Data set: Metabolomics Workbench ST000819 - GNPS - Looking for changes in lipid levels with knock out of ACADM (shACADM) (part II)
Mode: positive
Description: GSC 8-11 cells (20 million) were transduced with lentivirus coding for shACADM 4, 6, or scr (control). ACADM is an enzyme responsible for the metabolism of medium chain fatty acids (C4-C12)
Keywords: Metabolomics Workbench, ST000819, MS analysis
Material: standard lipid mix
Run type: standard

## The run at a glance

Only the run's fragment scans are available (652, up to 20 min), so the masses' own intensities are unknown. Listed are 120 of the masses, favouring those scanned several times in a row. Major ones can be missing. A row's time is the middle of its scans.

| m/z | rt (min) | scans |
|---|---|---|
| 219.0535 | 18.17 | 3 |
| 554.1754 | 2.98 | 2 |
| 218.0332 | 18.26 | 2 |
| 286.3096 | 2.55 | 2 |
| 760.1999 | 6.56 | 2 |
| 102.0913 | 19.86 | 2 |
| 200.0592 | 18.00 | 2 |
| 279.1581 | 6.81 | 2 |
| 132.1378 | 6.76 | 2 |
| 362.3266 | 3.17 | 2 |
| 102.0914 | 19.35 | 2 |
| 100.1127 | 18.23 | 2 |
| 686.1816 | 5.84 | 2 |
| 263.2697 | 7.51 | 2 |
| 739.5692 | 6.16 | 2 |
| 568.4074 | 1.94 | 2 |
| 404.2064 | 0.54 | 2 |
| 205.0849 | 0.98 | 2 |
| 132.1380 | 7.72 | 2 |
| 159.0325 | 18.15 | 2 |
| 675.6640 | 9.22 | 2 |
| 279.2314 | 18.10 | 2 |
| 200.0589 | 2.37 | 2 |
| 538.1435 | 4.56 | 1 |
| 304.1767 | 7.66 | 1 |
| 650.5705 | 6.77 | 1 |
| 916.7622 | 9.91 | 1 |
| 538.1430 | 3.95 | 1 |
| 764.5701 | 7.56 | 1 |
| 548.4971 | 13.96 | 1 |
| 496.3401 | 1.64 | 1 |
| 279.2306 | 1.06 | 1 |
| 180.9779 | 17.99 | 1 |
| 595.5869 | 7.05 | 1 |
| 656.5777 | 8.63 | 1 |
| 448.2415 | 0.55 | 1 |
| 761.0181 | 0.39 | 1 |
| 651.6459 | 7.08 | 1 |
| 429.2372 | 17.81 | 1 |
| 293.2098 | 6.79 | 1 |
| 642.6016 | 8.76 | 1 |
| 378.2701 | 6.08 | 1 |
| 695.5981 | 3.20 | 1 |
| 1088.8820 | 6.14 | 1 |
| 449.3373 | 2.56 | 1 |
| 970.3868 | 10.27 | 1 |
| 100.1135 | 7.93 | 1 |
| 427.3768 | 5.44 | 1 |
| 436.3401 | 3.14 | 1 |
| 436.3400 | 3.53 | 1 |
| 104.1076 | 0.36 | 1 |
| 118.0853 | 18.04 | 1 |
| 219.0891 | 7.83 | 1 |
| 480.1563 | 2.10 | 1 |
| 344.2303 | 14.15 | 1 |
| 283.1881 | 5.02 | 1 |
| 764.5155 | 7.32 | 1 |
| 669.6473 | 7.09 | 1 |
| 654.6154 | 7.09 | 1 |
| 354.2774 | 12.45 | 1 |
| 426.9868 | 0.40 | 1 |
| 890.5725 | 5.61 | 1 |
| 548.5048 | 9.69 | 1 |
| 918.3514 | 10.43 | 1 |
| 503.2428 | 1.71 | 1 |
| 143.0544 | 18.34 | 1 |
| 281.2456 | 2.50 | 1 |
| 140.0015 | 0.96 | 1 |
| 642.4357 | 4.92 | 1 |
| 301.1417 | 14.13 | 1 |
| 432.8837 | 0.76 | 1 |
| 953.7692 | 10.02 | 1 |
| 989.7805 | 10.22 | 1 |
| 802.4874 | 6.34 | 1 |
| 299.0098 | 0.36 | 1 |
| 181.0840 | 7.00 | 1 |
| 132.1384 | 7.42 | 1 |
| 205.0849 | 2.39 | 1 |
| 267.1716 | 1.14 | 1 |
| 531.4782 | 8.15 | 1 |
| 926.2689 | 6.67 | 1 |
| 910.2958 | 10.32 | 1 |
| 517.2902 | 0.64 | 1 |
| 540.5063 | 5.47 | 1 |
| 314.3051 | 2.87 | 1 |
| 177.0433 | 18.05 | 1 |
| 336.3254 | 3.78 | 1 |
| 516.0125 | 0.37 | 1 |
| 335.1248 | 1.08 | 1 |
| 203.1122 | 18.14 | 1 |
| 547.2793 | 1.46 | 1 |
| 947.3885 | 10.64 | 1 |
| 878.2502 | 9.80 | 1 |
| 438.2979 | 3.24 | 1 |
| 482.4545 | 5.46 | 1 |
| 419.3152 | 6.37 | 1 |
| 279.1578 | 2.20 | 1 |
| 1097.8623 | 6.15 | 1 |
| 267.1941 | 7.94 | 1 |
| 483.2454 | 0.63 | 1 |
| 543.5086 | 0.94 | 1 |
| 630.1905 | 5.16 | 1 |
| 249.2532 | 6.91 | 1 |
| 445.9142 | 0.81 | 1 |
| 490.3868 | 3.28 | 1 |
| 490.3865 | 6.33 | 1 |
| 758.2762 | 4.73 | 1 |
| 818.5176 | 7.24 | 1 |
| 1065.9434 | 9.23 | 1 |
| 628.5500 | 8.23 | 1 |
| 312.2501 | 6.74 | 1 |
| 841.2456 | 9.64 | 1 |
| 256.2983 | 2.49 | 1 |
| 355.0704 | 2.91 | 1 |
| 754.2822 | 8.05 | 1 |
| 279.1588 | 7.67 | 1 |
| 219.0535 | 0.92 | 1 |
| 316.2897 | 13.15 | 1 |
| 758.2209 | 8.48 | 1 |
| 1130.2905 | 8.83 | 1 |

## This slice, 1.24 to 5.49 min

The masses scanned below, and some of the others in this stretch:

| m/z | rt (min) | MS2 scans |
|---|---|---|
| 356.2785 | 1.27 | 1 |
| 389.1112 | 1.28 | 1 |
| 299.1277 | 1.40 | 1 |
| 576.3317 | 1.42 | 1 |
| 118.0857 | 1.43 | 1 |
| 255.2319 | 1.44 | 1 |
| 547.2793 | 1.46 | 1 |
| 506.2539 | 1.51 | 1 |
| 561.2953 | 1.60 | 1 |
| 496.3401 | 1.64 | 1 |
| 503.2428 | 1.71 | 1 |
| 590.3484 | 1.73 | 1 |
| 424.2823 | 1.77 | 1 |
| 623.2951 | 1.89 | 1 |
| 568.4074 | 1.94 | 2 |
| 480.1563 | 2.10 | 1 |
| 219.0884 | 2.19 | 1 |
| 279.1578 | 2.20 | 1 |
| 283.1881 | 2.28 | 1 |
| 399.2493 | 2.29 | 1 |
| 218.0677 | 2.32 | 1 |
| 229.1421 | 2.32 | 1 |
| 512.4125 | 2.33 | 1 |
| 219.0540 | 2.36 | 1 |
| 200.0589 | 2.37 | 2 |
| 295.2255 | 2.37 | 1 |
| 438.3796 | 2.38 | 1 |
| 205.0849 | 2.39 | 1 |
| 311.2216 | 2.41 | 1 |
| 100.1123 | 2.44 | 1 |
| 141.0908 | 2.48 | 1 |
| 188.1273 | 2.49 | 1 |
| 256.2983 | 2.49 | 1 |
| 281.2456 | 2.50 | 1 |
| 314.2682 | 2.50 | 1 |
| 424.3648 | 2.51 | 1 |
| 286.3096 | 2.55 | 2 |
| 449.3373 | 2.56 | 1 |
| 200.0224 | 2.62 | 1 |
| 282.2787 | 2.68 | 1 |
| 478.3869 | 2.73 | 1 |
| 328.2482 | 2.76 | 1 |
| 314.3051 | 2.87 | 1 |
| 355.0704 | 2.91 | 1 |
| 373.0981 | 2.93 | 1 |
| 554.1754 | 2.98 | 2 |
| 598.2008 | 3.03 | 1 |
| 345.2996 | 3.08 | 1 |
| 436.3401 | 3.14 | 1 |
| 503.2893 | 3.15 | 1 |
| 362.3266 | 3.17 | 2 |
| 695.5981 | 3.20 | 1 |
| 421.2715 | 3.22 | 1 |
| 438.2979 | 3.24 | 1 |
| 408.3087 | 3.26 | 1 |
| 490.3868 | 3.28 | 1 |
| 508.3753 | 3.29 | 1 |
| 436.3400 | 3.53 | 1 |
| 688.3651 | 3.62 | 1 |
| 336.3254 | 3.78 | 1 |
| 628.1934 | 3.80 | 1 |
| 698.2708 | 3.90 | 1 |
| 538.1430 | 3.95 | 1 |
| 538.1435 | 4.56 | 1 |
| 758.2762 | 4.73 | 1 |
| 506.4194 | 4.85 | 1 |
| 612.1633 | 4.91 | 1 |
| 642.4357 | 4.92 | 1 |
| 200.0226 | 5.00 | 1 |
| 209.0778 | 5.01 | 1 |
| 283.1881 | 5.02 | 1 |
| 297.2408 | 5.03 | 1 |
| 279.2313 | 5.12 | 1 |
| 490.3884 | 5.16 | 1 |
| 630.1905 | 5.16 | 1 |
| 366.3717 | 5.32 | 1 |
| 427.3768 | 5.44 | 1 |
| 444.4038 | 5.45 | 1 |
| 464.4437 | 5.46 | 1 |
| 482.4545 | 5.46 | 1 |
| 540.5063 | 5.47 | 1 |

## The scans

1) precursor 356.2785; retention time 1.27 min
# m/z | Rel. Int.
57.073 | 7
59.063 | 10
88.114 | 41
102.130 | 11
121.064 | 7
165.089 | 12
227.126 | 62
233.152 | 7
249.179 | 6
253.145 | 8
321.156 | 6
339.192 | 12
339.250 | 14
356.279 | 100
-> The ion is C20H38NO4+.

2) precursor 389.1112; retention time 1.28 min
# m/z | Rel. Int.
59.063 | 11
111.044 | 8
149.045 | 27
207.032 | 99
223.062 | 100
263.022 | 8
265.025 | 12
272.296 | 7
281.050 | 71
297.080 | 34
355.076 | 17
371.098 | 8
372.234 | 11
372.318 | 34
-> Likely siloxane background ion.

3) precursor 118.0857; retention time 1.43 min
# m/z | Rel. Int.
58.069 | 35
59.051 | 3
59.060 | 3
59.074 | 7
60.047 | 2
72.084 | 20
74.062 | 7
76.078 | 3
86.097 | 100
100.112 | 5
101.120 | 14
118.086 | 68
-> The ion is C5H12NO2+.

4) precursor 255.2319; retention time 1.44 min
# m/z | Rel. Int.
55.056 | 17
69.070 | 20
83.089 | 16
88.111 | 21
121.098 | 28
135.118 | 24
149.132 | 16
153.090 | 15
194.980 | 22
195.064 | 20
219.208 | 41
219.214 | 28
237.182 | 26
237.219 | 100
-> Fragments with one fitting formula: 69.070 C5H9+. No confident formula. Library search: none.

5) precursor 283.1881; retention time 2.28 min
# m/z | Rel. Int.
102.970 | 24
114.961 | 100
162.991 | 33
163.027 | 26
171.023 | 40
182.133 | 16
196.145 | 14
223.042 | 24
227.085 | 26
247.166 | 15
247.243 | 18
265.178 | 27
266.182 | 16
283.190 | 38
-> Mass differences fit H2O to 265.178. No confident formula. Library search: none.

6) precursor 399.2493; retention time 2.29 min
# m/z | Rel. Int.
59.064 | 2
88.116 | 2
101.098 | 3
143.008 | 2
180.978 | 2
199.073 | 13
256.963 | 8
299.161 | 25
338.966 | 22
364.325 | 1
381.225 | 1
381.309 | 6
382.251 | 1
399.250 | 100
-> Likely Tri(butoxyethyl)phosphate, CCCCOCCOP(=O)(OCCOCCCC)OCCOCCCC or a close isomer (C18H39O7P, [M+H]+).

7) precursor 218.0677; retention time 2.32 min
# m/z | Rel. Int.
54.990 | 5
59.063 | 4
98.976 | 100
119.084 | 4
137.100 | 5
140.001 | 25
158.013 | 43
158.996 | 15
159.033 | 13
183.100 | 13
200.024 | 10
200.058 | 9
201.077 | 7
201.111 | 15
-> Probably not a sample metabolite as such: calcium adduct ion, CaC7H16NO4+.

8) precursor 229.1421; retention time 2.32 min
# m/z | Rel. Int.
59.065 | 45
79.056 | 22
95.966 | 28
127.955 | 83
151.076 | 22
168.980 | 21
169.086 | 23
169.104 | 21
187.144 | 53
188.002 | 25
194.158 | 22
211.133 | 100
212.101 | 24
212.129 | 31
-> Fragments with one fitting formula: 169.086 C9H13O3+. No confident formula. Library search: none.

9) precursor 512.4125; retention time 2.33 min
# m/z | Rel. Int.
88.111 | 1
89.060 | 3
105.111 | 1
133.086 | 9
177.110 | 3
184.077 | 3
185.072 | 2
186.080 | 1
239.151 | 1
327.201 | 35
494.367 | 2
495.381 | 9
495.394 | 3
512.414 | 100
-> Fragments with one fitting formula: 133.086 C6H13O3+, 89.060 C4H9O2+. Commonly read as 133.086 (polyethylene glycol unit), though other structures fit. No confident formula. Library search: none.

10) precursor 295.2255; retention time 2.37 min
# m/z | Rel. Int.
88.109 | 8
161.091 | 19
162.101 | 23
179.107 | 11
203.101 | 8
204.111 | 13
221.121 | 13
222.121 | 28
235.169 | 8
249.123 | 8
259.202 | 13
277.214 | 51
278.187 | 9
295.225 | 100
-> Best ion formula, uncertain: C18H31O3+. A better scan would help confirm this.

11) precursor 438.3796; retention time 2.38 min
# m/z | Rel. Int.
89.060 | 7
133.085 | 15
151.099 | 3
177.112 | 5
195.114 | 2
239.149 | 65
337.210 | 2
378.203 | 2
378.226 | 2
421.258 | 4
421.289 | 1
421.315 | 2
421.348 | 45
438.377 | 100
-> Ion C23H52NO6+, likely [M+NH4]+ of C23H48O6; structure open. Class: Organooxygen compounds. A better scan would help confirm this.
Peak formulas, by exact mass: m/z 438.377 precursor | m/z 239.149 C10H23O6+
Chance of each structure for C23H48O6 [M+NH4]+: 2-[2-[2-[2-(2-tridecoxyethoxy)ethoxy]ethoxy]ethoxy]ethanol, CCCCCCCCCCCCCOCCOCCOCCOCCOCCO 33% | none of these 67%

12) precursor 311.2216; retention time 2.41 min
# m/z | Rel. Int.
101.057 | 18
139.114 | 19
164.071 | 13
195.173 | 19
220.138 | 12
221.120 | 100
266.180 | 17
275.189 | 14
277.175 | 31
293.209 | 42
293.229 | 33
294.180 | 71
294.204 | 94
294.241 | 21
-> No confident formula. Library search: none.

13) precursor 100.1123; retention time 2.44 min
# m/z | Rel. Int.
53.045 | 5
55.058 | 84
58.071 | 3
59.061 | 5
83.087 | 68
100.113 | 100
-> Best ion formula, uncertain: C6H14N+. A better scan would help confirm this.

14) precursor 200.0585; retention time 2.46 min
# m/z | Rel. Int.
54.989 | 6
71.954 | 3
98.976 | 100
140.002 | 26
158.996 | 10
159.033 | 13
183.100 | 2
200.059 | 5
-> Probably not a sample metabolite as such: calcium adduct ion, CaC7H14NO3+.

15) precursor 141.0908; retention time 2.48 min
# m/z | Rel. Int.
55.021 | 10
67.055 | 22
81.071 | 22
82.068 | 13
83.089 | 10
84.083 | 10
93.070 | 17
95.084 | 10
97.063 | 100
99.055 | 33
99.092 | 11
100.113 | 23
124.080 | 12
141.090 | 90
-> The ion is C8H13O2+.

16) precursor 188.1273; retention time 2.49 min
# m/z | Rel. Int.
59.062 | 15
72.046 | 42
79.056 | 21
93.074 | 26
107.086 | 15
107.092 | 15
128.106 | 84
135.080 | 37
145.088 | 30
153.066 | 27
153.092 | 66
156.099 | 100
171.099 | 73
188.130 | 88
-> Mass differences fit C2H4O2 to 128.106. No confident formula. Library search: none.

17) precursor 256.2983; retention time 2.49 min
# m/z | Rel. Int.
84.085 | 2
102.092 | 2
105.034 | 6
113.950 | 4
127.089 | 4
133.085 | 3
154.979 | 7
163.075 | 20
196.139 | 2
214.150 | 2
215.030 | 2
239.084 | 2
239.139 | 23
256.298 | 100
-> No confident formula. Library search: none.

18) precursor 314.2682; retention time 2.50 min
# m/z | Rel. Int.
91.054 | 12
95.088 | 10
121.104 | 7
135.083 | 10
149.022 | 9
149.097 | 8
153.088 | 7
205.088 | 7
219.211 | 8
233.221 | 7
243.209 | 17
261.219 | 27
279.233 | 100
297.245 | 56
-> Best ion formula, uncertain: C18H36NO3+. This ion alone may not settle the call.
Peak formulas, by exact mass: m/z 279.233 C18H31O2+ | m/z 219.211 C16H27+ | m/z 149.097 C10H13O+ | m/z 91.054 C7H7+

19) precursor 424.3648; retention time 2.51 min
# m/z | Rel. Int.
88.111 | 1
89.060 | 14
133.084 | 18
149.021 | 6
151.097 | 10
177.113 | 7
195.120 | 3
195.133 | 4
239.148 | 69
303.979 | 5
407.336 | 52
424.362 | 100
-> Tentatively Laureth-5, CCCCCCCCCCCCOCCOCCOCCOCCOCCO or a related isomer (C22H46O6, [M+NH4]+). Class: Organooxygen compounds.
Peak formulas, by exact mass: m/z 424.362 precursor | m/z 407.336 C22H47O6+ | m/z 239.148 C10H23O6+ | m/z 151.097 C6H15O4+

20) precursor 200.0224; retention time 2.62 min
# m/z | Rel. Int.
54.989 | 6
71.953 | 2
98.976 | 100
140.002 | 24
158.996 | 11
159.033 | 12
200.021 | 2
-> Probably not a sample metabolite as such: calcium adduct ion, CaC6H10NO4+.

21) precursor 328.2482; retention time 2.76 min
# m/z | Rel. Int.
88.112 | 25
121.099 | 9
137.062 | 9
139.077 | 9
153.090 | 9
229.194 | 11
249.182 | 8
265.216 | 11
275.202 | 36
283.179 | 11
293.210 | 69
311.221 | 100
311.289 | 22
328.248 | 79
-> Best ion formula, uncertain: C18H34NO4+.
Peak formulas, by exact mass: m/z 328.248 precursor | m/z 311.221 C18H31O4+ | m/z 293.210 C18H29O3+ | m/z 265.216 C17H29O2+ | m/z 153.090 C9H13O2+

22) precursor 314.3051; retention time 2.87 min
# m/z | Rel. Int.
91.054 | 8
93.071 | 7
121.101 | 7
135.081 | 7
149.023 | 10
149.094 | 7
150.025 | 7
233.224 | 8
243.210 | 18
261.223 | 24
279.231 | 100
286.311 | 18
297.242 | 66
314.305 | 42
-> Best ion formula, uncertain: C19H40NO2+. Much of the strong signal is not assigned to this ion.

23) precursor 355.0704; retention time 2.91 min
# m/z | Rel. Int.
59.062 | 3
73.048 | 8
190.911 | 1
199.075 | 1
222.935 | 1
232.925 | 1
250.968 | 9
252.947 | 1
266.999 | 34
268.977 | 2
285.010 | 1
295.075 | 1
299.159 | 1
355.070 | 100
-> Likely siloxane background ion.

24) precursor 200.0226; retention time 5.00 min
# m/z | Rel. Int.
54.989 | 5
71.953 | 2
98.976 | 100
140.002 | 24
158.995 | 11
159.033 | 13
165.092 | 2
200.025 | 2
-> Probably not a sample metabolite as such: calcium adduct ion, CaC6H10NO4+.

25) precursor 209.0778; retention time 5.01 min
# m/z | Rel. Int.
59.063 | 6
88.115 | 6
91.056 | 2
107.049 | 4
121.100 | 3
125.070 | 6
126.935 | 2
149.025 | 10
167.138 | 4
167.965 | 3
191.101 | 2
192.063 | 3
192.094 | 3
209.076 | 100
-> No confident formula. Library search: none.

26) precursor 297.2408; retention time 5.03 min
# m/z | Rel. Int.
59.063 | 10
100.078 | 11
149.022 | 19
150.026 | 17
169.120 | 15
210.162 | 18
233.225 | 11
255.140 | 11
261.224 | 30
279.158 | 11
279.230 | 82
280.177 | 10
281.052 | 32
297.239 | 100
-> Mass differences fit H2O to 279.230, CH2O2 + H2O to 233.225. No confident formula. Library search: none.

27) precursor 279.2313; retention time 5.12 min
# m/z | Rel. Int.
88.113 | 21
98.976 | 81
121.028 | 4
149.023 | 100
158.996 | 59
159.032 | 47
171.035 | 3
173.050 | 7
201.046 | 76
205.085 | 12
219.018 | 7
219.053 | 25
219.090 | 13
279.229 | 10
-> Best ion formula, uncertain: C18H31O2+. This ion alone may not settle the call. Much of the strong signal is not assigned to this ion.

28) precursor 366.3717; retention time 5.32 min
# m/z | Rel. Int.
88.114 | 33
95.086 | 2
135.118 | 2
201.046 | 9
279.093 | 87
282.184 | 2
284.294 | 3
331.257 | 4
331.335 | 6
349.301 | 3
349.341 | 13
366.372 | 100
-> Best ion formula, uncertain: C24H48NO+. A better scan would help confirm this.

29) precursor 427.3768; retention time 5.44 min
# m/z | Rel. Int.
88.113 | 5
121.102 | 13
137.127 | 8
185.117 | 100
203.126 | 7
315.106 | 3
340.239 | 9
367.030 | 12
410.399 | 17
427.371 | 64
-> Candidate ion formulas, none certain: C26H51O4+, score 0.75. If right, neutral C26H50O4, [M+H]+. If C26H51O4+: fragments: 203.126 C10H19O4+, 185.117 C10H17O3+, 121.102 C9H13+. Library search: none.

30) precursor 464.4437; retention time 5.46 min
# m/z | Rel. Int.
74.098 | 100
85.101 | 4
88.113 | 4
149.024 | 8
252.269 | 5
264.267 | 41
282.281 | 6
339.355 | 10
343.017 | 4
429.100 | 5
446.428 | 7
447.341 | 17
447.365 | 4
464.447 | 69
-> Best ion formula, uncertain: C30H58NO2+. This ion alone may not settle the call.

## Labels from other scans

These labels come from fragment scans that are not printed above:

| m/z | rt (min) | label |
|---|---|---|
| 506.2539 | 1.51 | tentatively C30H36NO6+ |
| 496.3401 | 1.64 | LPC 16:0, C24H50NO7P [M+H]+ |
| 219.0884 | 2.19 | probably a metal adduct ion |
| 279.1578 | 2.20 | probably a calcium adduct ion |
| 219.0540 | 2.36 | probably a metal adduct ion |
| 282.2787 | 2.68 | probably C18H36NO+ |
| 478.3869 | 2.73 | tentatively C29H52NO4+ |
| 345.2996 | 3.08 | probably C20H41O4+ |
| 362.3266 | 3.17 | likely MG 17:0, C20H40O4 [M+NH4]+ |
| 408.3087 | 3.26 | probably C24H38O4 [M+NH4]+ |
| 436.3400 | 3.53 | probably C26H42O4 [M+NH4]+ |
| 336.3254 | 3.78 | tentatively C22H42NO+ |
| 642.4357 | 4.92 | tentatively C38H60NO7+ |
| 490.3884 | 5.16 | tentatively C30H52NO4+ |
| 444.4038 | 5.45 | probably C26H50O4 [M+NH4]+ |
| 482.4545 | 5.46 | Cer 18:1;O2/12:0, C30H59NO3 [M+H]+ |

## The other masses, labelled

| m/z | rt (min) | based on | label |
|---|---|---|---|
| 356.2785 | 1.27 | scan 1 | probably C20H38NO4+ |
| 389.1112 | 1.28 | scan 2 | probably a siloxane background ion |
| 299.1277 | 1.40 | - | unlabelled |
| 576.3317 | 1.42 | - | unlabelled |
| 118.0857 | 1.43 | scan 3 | probably C5H12NO2+ |
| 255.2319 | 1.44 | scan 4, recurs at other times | unlabelled (perhaps background, or a peak's tail) |
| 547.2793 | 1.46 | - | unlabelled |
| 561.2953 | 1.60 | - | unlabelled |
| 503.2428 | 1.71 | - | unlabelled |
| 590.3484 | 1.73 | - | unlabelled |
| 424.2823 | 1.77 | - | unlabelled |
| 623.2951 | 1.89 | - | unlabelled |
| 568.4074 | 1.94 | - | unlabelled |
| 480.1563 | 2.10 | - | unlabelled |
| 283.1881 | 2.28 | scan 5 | unlabelled |
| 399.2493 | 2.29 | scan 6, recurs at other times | likely Tri(butoxyethyl)phosphate or an isomer, C18H39O7P [M+H]+, usually a lab contaminant (perhaps background, or a peak's tail) |
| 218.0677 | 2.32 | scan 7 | probably a calcium adduct ion |
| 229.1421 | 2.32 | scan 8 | unlabelled |
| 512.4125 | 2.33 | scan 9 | unlabelled |
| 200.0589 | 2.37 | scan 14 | probably a calcium adduct ion |
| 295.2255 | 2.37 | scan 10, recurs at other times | tentatively C18H31O3+ (perhaps background, or a peak's tail) |
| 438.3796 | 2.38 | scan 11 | probably C23H48O6 [M+NH4]+ |
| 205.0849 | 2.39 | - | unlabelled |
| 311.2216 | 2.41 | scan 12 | unlabelled |
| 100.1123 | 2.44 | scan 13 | tentatively C6H14N+ |
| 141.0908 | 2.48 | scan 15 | probably C8H13O2+ |
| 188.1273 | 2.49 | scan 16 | unlabelled |
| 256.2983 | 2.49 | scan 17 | unlabelled |
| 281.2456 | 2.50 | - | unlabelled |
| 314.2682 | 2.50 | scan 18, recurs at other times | tentatively C18H36NO3+ (perhaps background, or a peak's tail) |
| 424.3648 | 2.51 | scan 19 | tentatively Laureth-5 or an isomer, C22H46O6 [M+NH4]+, usually a lab contaminant |
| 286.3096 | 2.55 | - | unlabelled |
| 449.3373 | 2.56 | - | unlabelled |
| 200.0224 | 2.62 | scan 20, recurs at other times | probably a calcium adduct ion (perhaps background, or a peak's tail) |
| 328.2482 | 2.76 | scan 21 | tentatively C18H34NO4+ |
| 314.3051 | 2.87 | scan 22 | tentatively C19H40NO2+ (the spectrum may be mixed) |
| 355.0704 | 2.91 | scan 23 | probably a siloxane background ion |
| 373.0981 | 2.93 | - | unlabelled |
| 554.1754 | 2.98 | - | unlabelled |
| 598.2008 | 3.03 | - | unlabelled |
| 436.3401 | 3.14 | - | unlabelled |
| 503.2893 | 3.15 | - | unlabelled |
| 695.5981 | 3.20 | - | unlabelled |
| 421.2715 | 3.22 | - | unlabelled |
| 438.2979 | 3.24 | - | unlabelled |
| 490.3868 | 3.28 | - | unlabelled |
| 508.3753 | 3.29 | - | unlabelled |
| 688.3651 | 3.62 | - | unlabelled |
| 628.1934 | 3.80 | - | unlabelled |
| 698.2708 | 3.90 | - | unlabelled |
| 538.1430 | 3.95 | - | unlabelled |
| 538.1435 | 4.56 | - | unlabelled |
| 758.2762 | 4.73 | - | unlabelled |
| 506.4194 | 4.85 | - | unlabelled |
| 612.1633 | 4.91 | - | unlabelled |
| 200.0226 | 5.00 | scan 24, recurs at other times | probably a calcium adduct ion (perhaps background, or a peak's tail) |
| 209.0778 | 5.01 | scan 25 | unlabelled |
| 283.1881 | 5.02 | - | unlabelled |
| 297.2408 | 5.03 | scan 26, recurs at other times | unlabelled (perhaps background, or a peak's tail) |
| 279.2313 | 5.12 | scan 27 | tentatively C18H31O2+ (the spectrum may be mixed) |
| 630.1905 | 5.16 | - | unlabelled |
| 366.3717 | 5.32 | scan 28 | tentatively C24H48NO+ |
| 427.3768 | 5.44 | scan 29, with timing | probably [M+H]+ of the molecule that gives 444.4038 (C26H50O4) |
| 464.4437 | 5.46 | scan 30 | tentatively C30H58NO2+ |
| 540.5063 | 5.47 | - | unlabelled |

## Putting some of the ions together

- At 5.45 min, 2 masses probably come from one molecule, C26H50O4: 444.4038 [M+NH4]+ and 427.3768 [M+H]+.